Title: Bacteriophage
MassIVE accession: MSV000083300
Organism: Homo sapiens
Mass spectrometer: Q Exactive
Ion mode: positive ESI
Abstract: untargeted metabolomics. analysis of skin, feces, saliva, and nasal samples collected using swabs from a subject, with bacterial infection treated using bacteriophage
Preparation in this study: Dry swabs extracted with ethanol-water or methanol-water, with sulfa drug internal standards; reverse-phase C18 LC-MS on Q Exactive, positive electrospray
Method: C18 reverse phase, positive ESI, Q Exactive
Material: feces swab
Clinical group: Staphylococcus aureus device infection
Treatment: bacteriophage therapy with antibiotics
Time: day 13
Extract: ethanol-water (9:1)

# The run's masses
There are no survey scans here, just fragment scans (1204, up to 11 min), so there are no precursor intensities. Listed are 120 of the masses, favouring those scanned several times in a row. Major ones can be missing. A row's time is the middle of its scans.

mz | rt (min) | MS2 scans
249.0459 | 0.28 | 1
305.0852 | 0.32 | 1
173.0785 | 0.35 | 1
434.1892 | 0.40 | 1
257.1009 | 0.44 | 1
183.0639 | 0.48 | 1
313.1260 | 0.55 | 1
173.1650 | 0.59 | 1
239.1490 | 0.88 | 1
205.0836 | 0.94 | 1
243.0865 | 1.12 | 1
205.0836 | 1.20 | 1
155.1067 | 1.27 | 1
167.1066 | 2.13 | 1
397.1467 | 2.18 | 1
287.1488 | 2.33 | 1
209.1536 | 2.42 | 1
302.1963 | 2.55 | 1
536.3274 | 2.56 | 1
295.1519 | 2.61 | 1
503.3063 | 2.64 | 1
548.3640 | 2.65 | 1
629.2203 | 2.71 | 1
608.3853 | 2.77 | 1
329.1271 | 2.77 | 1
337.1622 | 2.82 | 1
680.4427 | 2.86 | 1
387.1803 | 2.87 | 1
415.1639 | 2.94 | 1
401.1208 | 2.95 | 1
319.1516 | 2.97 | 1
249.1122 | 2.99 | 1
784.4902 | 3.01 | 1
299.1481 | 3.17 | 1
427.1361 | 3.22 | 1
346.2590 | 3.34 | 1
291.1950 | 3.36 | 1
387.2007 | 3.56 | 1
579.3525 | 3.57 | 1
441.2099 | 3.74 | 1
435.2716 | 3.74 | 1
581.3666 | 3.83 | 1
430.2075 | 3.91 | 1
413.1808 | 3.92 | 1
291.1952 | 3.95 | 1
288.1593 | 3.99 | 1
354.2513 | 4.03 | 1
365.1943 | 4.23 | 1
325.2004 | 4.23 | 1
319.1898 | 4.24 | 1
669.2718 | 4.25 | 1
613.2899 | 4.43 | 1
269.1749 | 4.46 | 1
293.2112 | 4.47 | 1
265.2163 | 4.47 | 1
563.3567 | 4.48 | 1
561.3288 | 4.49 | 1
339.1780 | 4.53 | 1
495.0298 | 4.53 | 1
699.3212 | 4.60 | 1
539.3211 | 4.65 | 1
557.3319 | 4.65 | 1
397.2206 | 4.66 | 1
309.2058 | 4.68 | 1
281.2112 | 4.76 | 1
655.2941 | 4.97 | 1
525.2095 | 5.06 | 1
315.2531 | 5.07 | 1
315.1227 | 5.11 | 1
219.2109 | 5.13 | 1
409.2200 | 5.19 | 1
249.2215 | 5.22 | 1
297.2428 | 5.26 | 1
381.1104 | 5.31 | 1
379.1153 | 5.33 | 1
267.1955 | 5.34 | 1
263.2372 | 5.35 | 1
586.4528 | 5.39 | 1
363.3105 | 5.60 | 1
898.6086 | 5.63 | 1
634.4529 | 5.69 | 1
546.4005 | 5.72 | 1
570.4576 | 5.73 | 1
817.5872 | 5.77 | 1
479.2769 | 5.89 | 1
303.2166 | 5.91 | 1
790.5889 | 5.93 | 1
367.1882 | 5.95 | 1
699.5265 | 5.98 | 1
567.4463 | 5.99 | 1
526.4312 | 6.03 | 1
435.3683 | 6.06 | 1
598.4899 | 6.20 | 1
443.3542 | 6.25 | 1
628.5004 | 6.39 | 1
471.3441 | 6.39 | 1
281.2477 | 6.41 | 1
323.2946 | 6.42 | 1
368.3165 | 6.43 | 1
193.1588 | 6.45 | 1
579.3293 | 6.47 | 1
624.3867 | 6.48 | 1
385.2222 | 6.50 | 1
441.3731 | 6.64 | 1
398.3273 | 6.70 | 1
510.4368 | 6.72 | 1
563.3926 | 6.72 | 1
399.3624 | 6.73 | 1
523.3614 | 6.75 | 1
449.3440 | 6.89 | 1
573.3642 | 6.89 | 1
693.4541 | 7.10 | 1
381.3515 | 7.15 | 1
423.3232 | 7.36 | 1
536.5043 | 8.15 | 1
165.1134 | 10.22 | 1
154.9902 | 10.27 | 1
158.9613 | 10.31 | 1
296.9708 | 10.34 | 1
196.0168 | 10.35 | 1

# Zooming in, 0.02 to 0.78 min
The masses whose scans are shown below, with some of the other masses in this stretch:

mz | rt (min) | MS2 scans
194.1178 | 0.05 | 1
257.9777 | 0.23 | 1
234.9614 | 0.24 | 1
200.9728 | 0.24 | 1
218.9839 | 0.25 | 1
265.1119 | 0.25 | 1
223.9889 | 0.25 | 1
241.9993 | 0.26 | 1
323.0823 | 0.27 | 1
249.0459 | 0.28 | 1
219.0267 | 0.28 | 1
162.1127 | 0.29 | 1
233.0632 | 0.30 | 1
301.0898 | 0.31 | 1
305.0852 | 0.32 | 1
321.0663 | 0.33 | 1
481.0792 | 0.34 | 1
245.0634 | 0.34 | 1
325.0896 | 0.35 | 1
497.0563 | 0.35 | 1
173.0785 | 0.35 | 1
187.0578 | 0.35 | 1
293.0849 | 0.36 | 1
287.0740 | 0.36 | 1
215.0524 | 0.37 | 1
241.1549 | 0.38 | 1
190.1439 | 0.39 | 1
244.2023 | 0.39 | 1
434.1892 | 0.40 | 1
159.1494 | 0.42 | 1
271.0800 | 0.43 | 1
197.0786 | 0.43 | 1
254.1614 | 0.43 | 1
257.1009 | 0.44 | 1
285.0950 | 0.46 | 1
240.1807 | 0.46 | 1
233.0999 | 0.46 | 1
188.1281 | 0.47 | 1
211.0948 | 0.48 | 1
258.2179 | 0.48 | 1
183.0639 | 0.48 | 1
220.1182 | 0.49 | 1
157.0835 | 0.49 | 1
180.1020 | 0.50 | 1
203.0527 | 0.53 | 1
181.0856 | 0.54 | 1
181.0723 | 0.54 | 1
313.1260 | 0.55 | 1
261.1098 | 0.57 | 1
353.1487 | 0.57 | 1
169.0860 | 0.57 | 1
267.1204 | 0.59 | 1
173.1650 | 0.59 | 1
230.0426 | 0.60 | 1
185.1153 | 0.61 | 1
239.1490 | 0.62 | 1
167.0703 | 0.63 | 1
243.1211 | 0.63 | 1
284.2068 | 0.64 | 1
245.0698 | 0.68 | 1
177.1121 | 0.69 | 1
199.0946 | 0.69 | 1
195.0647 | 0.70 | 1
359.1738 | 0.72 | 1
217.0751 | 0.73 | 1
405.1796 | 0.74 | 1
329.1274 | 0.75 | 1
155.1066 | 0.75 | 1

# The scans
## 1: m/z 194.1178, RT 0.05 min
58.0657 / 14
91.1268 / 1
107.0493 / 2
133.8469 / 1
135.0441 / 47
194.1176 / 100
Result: C11H16NO2+; most likely C11H16NO2 as [M]+. No structure assigned. Estimated probability 0.88.
Structure candidates for C11H16NO2 [M]+, most likely first: (4-carboxyphenyl)methyl-trimethylazanium, C[N+](C)(C)Cc1ccc(C(=O)O)cc1, p=52%; (3-carboxyphenyl)methyl-trimethylazanium, C[N+](C)(C)Cc1cccc(C(=O)O)c1, p=6%; not listed, p=42%
Peaks: 58.0657 C3H8N+ loss of C8H8O2; 107.0493 C7H7O+ loss of C4H9NO; 135.0441 C8H7O2+ loss of C3H9N; 194.1176 C11H16NO2+ precursor

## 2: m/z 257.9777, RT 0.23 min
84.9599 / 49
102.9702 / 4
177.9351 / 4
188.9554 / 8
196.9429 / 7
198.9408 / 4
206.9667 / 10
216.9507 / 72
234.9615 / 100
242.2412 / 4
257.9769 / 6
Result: Likely inorganic or metal-containing ion. Estimated probability 0.80.

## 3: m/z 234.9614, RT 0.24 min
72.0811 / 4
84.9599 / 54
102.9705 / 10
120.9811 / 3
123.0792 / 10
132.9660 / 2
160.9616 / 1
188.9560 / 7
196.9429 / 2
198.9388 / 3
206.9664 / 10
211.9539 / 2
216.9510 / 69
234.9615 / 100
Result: Likely inorganic or metal-containing ion. Estimated probability 0.80.

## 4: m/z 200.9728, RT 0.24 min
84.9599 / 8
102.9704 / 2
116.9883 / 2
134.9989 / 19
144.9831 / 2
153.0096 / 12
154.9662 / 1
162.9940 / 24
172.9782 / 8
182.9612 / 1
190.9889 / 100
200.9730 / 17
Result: Likely calcium adduct ion: CaC8H3NO3+. Estimated probability 0.93.

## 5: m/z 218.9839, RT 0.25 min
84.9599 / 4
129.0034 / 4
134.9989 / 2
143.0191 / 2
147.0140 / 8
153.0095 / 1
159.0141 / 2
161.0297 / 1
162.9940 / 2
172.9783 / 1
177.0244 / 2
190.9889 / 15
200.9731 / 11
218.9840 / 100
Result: Likely inorganic or metal-containing ion. This scan alone may not settle the call. Estimated probability 0.78.

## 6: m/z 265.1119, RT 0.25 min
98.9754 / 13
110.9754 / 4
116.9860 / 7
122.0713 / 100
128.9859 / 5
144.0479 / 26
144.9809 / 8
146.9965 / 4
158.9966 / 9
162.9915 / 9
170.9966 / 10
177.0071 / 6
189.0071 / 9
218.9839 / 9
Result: Ion formula C12H17N4OS+; adduct and structure open. Estimated probability 1.00. Likely class: Diazines.
Peaks: 122.0713 C6H8N3+ loss of C6H9NOS; 144.0479 C6H10NOS+ loss of C6H7N3

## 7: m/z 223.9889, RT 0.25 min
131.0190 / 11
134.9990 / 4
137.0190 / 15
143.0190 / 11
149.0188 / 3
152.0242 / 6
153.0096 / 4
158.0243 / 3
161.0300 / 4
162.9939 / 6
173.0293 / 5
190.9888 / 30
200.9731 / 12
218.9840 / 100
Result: Likely metal adduct ion. Estimated probability 0.58.

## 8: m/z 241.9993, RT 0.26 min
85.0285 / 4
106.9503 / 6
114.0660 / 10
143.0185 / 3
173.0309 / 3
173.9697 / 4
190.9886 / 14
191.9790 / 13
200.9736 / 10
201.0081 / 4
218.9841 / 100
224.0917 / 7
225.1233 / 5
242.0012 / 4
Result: Likely inorganic or metal-containing ion. Estimated probability 0.80.

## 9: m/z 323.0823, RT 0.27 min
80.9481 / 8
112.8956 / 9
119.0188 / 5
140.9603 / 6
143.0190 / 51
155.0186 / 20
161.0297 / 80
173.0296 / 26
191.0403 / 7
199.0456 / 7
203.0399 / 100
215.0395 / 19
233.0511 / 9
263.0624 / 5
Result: Precursor loses C6H10O5 to 161.0297, C6H12O6 to 143.0190.

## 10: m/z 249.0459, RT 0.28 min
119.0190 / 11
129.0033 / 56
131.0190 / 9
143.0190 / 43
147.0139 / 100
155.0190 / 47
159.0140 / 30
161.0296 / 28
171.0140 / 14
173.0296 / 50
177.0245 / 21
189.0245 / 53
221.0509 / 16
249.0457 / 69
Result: Precursor loses CO to 221.0509, C2H4O2 to 189.0245.

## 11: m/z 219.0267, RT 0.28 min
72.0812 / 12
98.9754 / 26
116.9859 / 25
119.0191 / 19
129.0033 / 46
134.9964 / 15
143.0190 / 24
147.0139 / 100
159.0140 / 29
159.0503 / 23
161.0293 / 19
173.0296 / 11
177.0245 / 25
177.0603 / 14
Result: Unknown.

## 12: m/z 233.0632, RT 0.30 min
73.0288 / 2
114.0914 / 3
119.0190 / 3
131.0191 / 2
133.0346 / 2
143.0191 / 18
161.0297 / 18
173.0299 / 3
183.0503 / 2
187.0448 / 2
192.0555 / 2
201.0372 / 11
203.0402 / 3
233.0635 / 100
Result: C7H14NaO7+; most likely C7H14O7 as [M+Na]+. No structure assigned.

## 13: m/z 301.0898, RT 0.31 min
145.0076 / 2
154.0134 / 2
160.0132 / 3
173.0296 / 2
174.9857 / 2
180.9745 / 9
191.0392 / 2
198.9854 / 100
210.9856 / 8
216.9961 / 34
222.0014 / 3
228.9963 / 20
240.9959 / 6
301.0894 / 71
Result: Ion formula probably C11H18NaO8+. This ion alone may not settle the call. Estimated probability 0.59.
Peaks: 198.9854 C5H4NaO7+ loss of C6H14O; 216.9961 C5H6NaO8+ loss of C6H12; 228.9963 C6H6NaO8+ loss of C5H12; 301.0894 C11H18NaO8+ precursor

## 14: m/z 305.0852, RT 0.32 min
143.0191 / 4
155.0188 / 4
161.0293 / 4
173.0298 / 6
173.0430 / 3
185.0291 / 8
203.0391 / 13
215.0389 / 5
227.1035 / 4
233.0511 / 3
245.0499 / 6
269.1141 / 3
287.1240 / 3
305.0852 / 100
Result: Ion formula probably C10H18NaO9+. This scan alone may not settle the call. Estimated probability 0.79.
Peaks: 173.0430 C5H10NaO5+ loss of C5H8O4; 185.0291 C4H9O8+ loss of C6H9NaO; 305.0852 C10H18NaO9+ precursor

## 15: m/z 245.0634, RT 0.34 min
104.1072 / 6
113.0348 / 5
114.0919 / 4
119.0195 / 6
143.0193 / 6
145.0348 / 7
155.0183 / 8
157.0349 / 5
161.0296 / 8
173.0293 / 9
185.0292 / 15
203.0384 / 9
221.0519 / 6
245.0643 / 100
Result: Small ions: 113.0348 C4H5N2O2+.

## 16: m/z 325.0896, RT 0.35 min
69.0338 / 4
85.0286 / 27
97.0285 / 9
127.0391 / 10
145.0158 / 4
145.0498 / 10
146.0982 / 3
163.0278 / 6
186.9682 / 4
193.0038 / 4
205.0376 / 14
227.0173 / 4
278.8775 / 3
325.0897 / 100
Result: Ion formula probably C13H18NaO8+. This ion alone may not settle the call. Estimated probability 0.74.
Peaks: 69.0338 C4H5O+; 85.0286 C4H5O2+; 97.0285 C5H5O2+; 127.0391 C6H7O3+ loss of C7H11NaO5; 145.0498 C6H9O4+ loss of C7H9NaO4; 227.0173 C7H8NaO7+ loss of C6H10O; 325.0897 C13H18NaO8+ precursor

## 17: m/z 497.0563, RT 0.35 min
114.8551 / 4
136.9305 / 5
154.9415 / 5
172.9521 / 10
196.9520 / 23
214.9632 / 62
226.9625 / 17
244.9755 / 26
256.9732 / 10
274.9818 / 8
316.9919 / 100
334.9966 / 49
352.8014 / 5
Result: Likely inorganic or metal-containing ion. Estimated probability 0.80.

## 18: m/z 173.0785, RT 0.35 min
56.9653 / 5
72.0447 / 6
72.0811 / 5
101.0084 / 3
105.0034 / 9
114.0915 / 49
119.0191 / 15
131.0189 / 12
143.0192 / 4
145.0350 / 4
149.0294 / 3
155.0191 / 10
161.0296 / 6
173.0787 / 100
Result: Ion formula probably C6H14NaO4+. This scan alone may not settle the call.

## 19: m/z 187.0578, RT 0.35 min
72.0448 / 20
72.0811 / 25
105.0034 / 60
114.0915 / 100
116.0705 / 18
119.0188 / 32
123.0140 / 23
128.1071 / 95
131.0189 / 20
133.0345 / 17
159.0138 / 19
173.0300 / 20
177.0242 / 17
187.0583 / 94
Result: Ion formula probably C6H12NaO5+. The call may need more than this one scan. Much of the strong signal is not assigned to this ion.

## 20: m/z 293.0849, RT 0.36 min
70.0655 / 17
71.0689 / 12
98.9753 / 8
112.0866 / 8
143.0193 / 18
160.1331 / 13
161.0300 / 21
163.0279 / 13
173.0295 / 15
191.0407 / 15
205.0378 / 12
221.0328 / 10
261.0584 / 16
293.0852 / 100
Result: Precursor loses CH4O to 261.0584. Small ions: 112.0866 C5H10N3+, 70.0655 C4H8N+. Commonly read as 70.0655 (proline immonium), though other structures fit.

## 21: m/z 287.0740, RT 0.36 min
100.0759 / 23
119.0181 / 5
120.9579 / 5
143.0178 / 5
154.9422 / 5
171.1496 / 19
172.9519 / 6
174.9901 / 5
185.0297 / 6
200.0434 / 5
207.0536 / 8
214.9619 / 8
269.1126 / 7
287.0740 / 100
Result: Ion formula probably C10H16NaO8+. This ion alone may not settle the call.

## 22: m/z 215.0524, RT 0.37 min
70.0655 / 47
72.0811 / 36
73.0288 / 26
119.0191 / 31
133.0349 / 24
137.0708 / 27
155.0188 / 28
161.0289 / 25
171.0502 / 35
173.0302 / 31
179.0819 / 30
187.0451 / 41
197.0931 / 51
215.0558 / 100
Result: Small ions: 73.0288 C3H5O2+.

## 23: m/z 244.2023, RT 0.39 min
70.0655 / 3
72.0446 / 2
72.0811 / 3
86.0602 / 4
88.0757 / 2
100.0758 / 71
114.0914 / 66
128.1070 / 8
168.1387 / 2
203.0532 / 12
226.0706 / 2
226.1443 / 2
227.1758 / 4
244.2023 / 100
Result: Ion formula C12H26N3O2+; adduct and structure open. Estimated probability 1.00. Likely class: Carboxylic acids and derivatives.
Peaks: 70.0655 C4H8N+ loss of C8H18N2O2; 72.0811 C4H10N+ loss of C8H16N2O2; 86.0602 C4H8NO+ loss of C8H18N2O; 100.0758 C5H10NO+ loss of C7H16N2O; 114.0914 C6H12NO+ loss of C6H14N2O; 128.1070 C7H14NO+ loss of C5H12N2O; 227.1758 C12H23N2O2+ loss of NH3; 244.2023 C12H26N3O2+ precursor

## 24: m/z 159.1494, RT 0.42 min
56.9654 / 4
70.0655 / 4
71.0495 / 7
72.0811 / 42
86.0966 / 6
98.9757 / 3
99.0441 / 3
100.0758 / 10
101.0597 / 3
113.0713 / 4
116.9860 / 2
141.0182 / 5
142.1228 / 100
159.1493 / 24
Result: C8H19N2O+; most likely C8H18N2O as [M+H]+. No structure assigned. Estimated probability 0.97. Likely class: Carboximidic acids and derivatives.
Structure candidates for C8H18N2O [M+H]+, most likely first: CCC=C(O)NCCCCN (in silico), p=12%; not listed, p=88%
Peaks: 70.0655 C4H8N+ loss of C4H11NO; 71.0495 C4H7O+ loss of C4H12N2; 72.0811 C4H10N+ loss of C4H9NO; 86.0966 C5H12N+ loss of C3H7NO; 100.0758 C5H10NO+ loss of C3H9N; 142.1228 C8H16NO+ loss of NH3; 159.1493 C8H19N2O+ precursor

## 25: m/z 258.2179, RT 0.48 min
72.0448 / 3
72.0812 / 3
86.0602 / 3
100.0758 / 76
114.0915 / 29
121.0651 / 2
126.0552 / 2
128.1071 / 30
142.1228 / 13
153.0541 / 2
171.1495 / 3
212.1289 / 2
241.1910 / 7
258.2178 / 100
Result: C13H28N3O2+; most likely C13H27N3O2 as [M+H]+. No structure assigned. Estimated probability 0.85.
Structure candidates for C13H27N3O2 [M+H]+, most likely first: CCCC(=O)NCCCCNCCCNC(C)=O (in silico), p=12%; CCCC(=O)NCCCNCCCCNC(C)=O (in silico), p=7%; not listed, p=81%
Peaks: 72.0448 C3H6NO+ loss of C10H22N2O; 100.0758 C5H10NO+ loss of C8H18N2O; 114.0915 C6H12NO+ loss of C7H16N2O; 128.1071 C7H14NO+ loss of C6H14N2O; 142.1228 C8H16NO+ loss of C5H12N2O; 241.1910 C13H25N2O2+ loss of NH3; 258.2178 C13H28N3O2+ precursor

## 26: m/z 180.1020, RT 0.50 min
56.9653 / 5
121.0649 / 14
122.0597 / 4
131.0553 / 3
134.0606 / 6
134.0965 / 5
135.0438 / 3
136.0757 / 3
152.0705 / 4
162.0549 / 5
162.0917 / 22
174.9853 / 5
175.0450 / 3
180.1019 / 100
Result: C10H14NO2+; most likely C10H13NO2 as [M+H]+. No structure assigned. Estimated probability 0.72.
Peaks: 121.0649 C8H9O+ loss of C2H5NO; 122.0597 C7H8NO+ loss of C3H6O; 134.0606 C8H8NO+ loss of C2H6O; 134.0965 C9H12N+ loss of CH2O2; 135.0438 C8H7O2+ loss of C2H7N; 136.0757 C8H10NO+ loss of C2H4O; 152.0705 C8H10NO2+ loss of C2H4; 162.0917 C10H12NO+ loss of H2O; 180.1019 C10H14NO2+ precursor

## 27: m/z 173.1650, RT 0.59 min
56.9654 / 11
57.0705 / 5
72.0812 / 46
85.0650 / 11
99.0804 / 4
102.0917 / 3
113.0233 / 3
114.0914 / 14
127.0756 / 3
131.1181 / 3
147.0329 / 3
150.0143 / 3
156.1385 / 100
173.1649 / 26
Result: C9H21N2O+; most likely C9H20N2O as [M+H]+. No structure assigned. Estimated probability 0.96. Likely class: Carboximidic acids and derivatives.
Peaks: 57.0705 C4H9+ loss of C5H12N2O; 72.0812 C4H10N+ loss of C5H11NO; 85.0650 C5H9O+ loss of C4H12N2; 114.0914 C6H12NO+ loss of C3H9N; 156.1385 C9H18NO+ loss of NH3; 173.1649 C9H21N2O+ precursor

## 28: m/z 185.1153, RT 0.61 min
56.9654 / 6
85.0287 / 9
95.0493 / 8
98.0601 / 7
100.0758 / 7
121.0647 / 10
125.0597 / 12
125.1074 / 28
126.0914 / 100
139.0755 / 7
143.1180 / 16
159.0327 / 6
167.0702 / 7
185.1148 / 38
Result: Small ions: 143.1180 C7H15N2O+, 139.0755 C8H11O2+, 126.0914 C7H12NO+, 125.1074 C7H13N2+, 125.0597 C7H9O2+.

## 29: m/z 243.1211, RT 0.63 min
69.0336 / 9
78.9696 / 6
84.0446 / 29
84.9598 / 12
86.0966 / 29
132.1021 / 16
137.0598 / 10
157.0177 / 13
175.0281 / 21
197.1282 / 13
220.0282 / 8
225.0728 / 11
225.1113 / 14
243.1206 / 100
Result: Precursor loses H2O to 225.1113. Small ions: 137.0598 C8H9O2+, 132.1021 C6H14NO2+, 86.0966 C5H12N+, 84.0446 C4H6NO+, 69.0336 C4H5O+. Commonly read as 86.0966 (leucine or isoleucine immonium), 84.0446 (glutamate or glutamine fragment), though other structures fit.

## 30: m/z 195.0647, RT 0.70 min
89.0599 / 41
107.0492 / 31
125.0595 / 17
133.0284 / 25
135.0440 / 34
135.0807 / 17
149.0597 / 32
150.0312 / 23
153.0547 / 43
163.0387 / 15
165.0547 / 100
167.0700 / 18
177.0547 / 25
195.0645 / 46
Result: Ion formula C10H11O4+; adduct and structure open. Estimated probability 1.00.
Peaks: 107.0492 C7H7O+ loss of C3H4O3; 125.0595 C7H9O2+ loss of C3H2O2; 133.0284 C8H5O2+ loss of C2H6O2; 135.0440 C8H7O2+ loss of C2H4O2; 149.0597 C9H9O2+ loss of CH2O2; 150.0312 C8H6O3+•; 153.0547 C8H9O3+ loss of C2H2O; 163.0387 C9H7O3+ loss of CH4O; 165.0547 C9H9O3+ loss of CH2O; 167.0700 C9H11O3+ loss of CO; 177.0547 C10H9O3+ loss of H2O; 195.0645 C10H11O4+ precursor

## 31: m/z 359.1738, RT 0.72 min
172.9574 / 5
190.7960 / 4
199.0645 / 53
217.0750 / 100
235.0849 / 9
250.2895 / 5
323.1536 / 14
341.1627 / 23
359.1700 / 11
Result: Precursor loses H2O to 341.1627, 2 H2O to 323.1536.

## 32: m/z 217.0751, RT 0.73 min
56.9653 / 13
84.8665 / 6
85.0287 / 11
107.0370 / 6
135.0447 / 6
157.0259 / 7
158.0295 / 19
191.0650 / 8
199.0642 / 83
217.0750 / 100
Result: Precursor loses H2O to 199.0642. Small ions: 85.0287 C4H5O2+.

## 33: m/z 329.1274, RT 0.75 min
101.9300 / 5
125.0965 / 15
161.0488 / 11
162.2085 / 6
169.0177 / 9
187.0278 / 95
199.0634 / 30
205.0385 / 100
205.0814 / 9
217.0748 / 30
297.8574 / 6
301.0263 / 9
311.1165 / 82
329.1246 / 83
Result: Precursor loses H2O to 311.1165. Small ions: 125.0965 C8H13O+.

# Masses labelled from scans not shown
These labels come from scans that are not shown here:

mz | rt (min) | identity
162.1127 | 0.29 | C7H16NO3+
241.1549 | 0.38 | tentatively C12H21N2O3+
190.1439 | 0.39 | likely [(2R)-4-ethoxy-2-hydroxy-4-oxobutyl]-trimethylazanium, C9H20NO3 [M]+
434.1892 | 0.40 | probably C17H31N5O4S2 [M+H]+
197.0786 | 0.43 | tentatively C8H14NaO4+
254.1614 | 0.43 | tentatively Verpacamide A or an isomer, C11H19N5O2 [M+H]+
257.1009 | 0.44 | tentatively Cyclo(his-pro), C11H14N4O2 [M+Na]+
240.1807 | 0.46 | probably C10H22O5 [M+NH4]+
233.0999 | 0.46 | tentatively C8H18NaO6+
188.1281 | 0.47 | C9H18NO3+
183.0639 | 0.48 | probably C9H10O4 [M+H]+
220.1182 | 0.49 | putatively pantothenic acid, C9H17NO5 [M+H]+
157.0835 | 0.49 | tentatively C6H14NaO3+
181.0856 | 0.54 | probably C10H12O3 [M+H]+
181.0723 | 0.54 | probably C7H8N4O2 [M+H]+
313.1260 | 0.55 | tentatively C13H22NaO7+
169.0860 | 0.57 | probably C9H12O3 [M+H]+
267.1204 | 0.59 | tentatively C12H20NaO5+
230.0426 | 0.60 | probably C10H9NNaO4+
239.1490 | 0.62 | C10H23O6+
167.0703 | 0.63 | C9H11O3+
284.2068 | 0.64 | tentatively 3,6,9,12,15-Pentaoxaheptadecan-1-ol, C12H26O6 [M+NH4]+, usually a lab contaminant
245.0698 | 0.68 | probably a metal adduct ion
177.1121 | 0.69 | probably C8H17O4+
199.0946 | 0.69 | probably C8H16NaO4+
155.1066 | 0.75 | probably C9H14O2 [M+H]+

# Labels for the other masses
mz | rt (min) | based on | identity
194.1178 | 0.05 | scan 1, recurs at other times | probably C11H16NO2 [M]+ (perhaps background, or a peak's tail)
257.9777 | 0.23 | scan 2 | probably an inorganic or metal-containing ion
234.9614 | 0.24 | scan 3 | probably an inorganic or metal-containing ion
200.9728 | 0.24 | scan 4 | probably a calcium adduct ion
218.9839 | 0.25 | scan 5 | probably an inorganic or metal-containing ion
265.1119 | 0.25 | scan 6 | C12H17N4OS+
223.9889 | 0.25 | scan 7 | probably a metal adduct ion
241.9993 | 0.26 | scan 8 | probably an inorganic or metal-containing ion
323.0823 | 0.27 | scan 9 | unknown
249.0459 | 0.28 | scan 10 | unknown
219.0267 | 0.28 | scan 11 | unknown
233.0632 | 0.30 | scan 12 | probably C7H14O7 [M+Na]+
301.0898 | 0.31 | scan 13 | tentatively C11H18NaO8+
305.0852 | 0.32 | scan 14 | tentatively C10H18NaO9+
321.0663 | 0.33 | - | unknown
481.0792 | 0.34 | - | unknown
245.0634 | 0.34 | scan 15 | unknown
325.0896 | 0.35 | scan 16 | tentatively C13H18NaO8+
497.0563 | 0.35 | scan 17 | probably an inorganic or metal-containing ion
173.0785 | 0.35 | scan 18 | tentatively C6H14NaO4+
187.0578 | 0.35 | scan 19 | tentatively C6H12NaO5+ (the spectrum may be mixed)
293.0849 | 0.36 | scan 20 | unknown
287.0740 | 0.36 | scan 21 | tentatively C10H16NaO8+
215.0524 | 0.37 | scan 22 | unknown
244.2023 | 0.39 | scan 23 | C12H26N3O2+
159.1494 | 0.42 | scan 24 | probably C8H18N2O [M+H]+
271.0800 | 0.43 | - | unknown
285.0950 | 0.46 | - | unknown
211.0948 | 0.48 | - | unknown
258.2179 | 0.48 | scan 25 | probably C13H27N3O2 [M+H]+
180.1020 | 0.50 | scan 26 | probably C10H13NO2 [M+H]+
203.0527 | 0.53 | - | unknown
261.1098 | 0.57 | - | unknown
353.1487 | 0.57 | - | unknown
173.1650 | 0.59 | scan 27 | probably C9H20N2O [M+H]+
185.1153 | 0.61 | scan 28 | unknown
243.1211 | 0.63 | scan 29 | unknown
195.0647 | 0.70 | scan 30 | C10H11O4+
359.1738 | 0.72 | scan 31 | unknown
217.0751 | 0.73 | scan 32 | unknown
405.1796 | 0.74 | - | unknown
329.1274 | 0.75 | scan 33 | unknown